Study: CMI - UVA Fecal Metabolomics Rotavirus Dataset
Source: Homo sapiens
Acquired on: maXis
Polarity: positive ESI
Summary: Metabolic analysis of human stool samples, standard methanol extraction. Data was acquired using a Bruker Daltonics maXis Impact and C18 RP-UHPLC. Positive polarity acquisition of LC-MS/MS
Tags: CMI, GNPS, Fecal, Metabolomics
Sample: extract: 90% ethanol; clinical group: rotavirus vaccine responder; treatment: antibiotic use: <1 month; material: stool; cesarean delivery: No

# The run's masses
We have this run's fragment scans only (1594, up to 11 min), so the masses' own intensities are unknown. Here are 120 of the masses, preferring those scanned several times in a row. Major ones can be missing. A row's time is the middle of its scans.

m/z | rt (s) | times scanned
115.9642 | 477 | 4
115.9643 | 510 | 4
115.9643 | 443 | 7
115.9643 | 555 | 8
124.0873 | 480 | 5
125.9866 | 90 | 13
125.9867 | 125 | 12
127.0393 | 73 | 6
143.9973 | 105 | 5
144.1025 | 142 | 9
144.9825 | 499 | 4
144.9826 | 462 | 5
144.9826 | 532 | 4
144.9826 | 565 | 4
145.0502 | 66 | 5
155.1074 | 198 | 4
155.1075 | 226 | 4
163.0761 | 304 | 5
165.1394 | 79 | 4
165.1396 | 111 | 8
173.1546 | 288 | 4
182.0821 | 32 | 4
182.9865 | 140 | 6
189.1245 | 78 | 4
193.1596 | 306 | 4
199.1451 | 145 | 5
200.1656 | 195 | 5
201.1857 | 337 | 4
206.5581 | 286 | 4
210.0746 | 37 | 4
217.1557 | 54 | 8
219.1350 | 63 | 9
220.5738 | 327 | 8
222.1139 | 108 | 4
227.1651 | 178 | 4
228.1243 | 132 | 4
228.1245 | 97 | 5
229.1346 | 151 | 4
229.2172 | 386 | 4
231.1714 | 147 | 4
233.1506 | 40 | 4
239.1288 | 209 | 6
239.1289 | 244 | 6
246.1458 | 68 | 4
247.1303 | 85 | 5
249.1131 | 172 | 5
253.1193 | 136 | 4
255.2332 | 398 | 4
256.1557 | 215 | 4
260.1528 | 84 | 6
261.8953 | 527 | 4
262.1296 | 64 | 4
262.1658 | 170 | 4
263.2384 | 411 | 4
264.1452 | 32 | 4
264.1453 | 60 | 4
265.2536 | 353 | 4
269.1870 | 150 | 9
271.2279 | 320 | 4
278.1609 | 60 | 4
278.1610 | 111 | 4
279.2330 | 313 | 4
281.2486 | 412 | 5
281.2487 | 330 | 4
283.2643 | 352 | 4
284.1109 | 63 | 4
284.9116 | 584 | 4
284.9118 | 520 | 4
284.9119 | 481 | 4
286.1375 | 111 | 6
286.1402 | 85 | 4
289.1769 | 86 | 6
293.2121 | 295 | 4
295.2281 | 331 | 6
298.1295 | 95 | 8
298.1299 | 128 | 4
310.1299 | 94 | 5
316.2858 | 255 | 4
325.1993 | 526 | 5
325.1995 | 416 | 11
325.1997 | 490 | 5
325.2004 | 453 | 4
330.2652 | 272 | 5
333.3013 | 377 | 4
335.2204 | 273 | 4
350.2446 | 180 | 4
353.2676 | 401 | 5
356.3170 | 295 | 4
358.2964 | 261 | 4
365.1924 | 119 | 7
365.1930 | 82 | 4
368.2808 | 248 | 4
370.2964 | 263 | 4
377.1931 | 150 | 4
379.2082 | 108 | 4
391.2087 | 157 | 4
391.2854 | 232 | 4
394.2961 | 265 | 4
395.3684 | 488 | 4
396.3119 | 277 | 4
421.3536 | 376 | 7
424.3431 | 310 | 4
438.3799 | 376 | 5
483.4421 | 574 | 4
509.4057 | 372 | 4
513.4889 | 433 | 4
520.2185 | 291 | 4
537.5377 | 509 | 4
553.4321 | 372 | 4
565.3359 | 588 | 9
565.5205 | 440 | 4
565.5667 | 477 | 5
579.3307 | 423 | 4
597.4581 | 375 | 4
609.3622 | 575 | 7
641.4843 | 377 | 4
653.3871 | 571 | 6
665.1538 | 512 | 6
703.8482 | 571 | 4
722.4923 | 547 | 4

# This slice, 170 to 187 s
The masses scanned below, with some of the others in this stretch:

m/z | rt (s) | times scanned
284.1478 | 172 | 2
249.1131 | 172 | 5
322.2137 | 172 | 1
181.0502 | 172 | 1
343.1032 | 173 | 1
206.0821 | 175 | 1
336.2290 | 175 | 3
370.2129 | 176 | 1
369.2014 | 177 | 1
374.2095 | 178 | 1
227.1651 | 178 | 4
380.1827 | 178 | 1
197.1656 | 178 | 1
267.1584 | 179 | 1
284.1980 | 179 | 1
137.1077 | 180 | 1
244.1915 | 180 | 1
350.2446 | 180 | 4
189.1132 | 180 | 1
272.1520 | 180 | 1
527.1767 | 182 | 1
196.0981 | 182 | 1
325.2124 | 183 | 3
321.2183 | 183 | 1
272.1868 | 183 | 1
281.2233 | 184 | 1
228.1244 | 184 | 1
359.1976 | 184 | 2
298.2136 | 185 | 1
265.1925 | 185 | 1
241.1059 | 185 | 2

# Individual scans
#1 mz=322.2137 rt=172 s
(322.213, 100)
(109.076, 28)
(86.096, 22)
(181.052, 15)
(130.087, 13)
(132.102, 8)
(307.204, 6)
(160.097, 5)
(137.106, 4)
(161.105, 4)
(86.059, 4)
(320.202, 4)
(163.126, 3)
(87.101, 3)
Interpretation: Fragments: 130.087 C6H12NO2+, 109.076 C6H9N2+, 86.096 C5H12N+. Likely formula C17H27N3O3 ([M+H]+, ion C17H28N3O3+). Likely class: Carboxylic acids and derivatives.

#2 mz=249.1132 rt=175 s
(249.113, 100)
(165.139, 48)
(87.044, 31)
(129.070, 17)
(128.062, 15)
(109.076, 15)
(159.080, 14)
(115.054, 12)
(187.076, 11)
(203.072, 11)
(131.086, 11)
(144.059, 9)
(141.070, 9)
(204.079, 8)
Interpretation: Precursor loses C2H6O to 203.072. Peaks explained: 159.080 C11H11O+, 129.070 C10H9+, 115.054 C9H7+, 87.044 C4H7O2+. The ion is C14H17O4+.
Structure candidates for C14H16O4 [M+H]+, most likely first: 0.08 COC(=O)C1(C)CCc2cc(OC)ccc2C1=O; 0.03 COc1ccc(C(C)=O)c2c1C=CC(OC)C2O; 0.89 other

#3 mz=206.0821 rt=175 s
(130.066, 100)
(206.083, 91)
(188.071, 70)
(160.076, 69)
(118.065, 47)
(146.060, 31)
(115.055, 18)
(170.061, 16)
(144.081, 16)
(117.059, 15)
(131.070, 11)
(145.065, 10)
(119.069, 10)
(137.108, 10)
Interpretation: Assigned product ions: 188.071 C11H10NO2+, 130.066 C9H8N+. Indolelactic acid, C11H11NO3, [M+H]+, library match (level 2). SMILES c1(CC(O)C(=O)O)c[nH]c2ccccc12

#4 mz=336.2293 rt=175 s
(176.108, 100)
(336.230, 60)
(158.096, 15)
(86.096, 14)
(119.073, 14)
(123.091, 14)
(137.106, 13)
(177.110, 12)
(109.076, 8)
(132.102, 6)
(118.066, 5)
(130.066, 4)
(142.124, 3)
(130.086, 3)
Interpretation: Small ions: 158.096 C11H12N+, 132.102 C6H14NO2+, 123.091 C7H11N2+, 109.076 C6H9N2+, 86.096 C5H12N+. Candidate ion formulas, none certain: C18H30N3O3+, score 0.59. Top candidate: [M+H]+ of C18H29N3O3.

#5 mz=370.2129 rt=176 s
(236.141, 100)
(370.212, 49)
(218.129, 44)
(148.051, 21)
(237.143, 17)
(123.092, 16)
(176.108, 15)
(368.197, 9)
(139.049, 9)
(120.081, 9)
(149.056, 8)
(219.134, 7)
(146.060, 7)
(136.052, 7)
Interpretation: Small ions: 123.092 C7H11N2+, 120.081 C8H10N+.

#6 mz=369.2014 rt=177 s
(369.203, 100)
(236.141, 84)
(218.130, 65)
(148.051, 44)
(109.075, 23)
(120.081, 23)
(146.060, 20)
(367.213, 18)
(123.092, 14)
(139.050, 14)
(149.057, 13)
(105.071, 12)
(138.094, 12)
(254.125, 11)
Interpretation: Small ions: 123.092 C7H11N2+, 120.081 C8H10N+, 105.071 C8H9+.

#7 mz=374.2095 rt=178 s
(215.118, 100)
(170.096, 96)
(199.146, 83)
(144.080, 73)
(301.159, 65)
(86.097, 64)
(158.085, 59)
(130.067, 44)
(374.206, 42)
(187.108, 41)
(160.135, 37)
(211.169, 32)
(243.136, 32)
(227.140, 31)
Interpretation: Small ions: 170.096 C12H12N+, 144.080 C10H10N+, 86.097 C5H12N+.

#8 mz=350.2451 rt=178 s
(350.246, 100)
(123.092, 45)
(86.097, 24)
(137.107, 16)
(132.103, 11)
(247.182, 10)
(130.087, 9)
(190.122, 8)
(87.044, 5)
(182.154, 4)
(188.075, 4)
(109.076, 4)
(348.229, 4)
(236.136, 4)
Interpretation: Small ions: 137.107 C8H13N2+, 130.087 C6H12NO2+, 123.092 C7H11N2+, 87.044 C4H7O2+, 86.097 C5H12N+. Candidate ion formulas, none certain: C19H32N3O3+, score 0.45.

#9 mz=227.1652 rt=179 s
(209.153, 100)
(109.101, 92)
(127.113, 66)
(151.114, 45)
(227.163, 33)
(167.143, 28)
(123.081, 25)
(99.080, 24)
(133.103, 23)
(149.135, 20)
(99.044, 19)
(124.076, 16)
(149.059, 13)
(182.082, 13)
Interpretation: Precursor loses H2O to 209.153, C2H4O2 to 167.143. Likely formula C13H22O3 ([M+H]+, ion C13H23O3+). A better scan would help confirm this.

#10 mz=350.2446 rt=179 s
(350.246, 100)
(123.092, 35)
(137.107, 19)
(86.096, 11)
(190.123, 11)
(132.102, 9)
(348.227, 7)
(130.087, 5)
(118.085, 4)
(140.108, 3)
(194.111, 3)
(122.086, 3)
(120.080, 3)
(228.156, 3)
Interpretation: Candidate ion formulas, none certain: C19H32N3O3+, score 0.56. Top candidate: [M+H]+ of C19H31N3O3. If C19H32N3O3+: peaks explained: 137.107 C8H13N2+, 123.092 C7H11N2+.

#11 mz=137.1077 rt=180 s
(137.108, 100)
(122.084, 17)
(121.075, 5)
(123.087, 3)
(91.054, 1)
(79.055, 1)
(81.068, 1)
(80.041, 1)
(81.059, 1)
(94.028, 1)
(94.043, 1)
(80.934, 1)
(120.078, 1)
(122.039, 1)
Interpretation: Best ion formula, uncertain: C8H13N2+. May be an in-source fragment.

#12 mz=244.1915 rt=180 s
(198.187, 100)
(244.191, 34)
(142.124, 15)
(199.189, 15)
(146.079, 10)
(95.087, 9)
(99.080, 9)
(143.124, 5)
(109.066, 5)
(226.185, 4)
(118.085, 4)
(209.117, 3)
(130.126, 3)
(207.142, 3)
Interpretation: The ion is C13H26NO3+. A better scan would help confirm this.

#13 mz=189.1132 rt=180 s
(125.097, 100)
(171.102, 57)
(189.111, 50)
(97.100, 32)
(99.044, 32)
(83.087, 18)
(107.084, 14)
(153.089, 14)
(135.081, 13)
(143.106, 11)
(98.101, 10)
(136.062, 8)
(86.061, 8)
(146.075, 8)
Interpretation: Precursor loses H2O to 171.102, 3 H2O to 135.081, CH2O2 + H2O to 125.097. Fragment formulas: 171.102 C9H15O3+, 143.106 C8H15O2+, 135.081 C9H11O+, 125.097 C8H13O+, 99.044 C5H7O2+, 83.087 C6H11+. Likely formula C9H16O4 ([M+H]+, ion C9H17O4+).
Structure candidates for C9H16O4 [M+H]+, most likely first: 0.10 Azelaic acid, O=C(O)CCCCCCCC(=O)O; 0.90 other

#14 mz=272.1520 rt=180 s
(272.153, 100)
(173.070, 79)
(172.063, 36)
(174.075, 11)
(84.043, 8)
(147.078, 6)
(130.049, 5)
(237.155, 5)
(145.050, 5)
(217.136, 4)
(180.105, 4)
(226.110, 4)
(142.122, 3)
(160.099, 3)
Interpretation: Assigned ions: 173.070 C10H9N2O+, 172.063 C8H6N5+. Likely formula C14H17N5O ([M+H]+, ion C14H18N5O+).

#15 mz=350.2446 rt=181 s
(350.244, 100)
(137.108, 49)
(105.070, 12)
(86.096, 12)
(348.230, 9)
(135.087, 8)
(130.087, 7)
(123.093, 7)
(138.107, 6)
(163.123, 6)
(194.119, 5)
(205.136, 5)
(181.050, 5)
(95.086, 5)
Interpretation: Small ions: 163.123 C10H15N2+, 137.108 C8H13N2+, 130.087 C6H12NO2+, 105.070 C8H9+, 86.096 C5H12N+. Candidate ion formulas, none certain: C19H32N3O3+, score 0.36.

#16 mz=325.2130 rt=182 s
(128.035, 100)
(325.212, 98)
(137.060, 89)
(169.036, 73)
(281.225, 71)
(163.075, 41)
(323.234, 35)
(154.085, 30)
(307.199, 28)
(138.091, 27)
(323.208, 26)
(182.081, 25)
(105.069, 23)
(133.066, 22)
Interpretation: Best ion formula, uncertain: C17H29N2O4+. A better scan would help confirm this.

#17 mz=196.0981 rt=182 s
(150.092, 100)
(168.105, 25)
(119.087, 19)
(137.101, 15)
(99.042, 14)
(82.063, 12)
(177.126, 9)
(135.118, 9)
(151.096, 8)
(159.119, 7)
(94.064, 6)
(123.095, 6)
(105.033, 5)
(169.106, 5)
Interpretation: Fragment formulas: 150.092 C9H12NO+, 119.087 C9H11+. The ion is C10H14NO3+.
Structure candidates for C10H15NO4 [M+H-H2O]+, most likely first: 0.10 kainic acid, C=C(C)C1CNC(C(=O)O)C1CC(=O)O; 0.90 other

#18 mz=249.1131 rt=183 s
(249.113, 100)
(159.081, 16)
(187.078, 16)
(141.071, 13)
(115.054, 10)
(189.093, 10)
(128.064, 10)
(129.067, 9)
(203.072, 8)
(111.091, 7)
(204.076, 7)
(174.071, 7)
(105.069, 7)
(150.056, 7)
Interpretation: Precursor loses C2H6O to 203.072. Peaks explained: 159.081 C11H11O+, 141.071 C11H9+, 115.054 C9H7+. The ion is C14H17O4+.

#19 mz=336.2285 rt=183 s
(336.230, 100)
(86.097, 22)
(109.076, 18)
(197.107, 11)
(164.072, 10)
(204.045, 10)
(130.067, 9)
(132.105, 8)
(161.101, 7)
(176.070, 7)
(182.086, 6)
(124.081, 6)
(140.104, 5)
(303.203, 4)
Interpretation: Small ions: 109.076 C6H9N2+, 86.097 C5H12N+.

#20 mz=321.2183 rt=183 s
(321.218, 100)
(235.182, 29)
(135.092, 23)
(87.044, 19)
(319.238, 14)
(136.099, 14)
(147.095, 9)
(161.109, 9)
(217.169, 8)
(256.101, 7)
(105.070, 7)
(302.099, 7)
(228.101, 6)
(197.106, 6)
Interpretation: Small ions: 135.092 C8H11N2+, 105.070 C8H9+, 87.044 C4H7O2+. Candidate ion formulas, none certain: C18H29N2O3+, score 0.37.

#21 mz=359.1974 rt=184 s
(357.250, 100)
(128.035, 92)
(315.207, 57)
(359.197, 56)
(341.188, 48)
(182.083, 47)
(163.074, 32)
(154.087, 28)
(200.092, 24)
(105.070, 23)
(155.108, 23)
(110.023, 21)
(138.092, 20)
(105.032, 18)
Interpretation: Precursor loses CO2 to 315.207. Fragment formulas: 341.188 C20H25N2O3+, 315.207 C19H27N2O2+, 200.092 C9H14NO4+, 154.087 C8H12NO2+, 128.035 C5H6NO3+, 105.070 C8H9+. Best ion formula, uncertain: C20H27N2O4+.

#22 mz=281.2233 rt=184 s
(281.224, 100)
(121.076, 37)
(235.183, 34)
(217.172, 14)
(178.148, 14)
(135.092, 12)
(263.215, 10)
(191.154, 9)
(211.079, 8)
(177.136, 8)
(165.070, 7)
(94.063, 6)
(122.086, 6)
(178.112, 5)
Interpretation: Fragments: 191.154 C12H19N2+, 135.092 C8H11N2+, 121.076 C7H9N2+. Likely formula C16H28N2O2 ([M+H]+, ion C16H29N2O2+).

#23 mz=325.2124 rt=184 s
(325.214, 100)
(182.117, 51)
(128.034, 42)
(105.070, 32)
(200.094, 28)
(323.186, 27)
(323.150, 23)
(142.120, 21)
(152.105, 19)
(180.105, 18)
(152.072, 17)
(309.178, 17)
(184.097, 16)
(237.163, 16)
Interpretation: Small ions: 128.034 C5H6NO3+, 105.070 C8H9+.

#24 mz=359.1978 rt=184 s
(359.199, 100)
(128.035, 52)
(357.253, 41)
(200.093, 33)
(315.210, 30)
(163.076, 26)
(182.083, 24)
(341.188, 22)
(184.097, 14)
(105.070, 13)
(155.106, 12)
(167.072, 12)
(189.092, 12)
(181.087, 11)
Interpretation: Precursor loses H2O to 341.188. Peaks explained: 341.188 C20H25N2O3+, 200.093 C9H14NO4+, 163.076 C10H11O2+, 128.035 C5H6NO3+. Likely formula C20H26N2O4 ([M+H]+, ion C20H27N2O4+).

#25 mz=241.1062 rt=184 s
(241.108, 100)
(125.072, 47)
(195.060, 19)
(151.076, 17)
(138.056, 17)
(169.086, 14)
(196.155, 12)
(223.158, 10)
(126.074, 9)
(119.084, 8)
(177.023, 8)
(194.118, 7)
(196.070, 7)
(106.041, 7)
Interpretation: Small ions: 125.072 C6H9N2O+.

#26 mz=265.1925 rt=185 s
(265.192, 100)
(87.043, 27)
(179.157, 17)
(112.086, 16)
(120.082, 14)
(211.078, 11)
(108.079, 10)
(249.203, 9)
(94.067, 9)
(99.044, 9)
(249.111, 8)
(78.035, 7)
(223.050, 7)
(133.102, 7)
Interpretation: Small ions: 133.102 C10H13+, 120.082 C8H10N+.

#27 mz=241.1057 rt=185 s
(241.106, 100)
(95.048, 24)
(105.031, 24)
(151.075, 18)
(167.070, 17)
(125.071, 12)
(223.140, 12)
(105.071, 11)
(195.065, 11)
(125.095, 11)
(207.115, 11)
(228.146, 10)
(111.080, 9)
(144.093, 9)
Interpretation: Precursor loses C6H10O4 to 95.048. Small ions: 125.071 C6H9N2O+, 105.071 C8H9+.

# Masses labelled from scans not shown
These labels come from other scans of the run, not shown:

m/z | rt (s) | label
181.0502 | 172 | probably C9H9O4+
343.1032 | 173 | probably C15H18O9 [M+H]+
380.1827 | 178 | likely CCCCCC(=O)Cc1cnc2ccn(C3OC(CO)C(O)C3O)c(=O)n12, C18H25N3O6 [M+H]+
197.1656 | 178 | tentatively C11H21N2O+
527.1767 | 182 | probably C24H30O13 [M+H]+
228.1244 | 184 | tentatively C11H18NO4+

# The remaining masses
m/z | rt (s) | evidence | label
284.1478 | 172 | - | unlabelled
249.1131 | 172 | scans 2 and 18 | C14H17O4+
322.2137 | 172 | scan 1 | probably C17H27N3O3 [M+H]+
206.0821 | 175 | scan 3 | putatively Indolelactic acid, C11H11NO3 [M+H]+
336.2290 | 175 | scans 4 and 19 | unlabelled
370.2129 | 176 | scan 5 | unlabelled
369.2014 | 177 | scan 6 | unlabelled
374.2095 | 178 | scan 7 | unlabelled
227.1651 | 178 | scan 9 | probably C13H22O3 [M+H]+
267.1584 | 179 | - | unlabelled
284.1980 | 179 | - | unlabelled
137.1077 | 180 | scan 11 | tentatively C8H13N2+
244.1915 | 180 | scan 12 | probably C13H26NO3+
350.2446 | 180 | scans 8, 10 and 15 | unlabelled
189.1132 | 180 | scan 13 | probably C9H16O4 [M+H]+
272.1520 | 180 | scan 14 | probably C14H17N5O [M+H]+
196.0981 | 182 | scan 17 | C10H14NO3+
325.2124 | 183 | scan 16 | tentatively C17H29N2O4+
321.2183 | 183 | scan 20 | unlabelled
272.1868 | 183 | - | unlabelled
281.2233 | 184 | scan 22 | probably C16H28N2O2 [M+H]+
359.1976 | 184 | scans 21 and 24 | probably C20H26N2O4 [M+H]+
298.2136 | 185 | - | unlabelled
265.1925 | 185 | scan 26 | unlabelled
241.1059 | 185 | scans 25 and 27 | unlabelled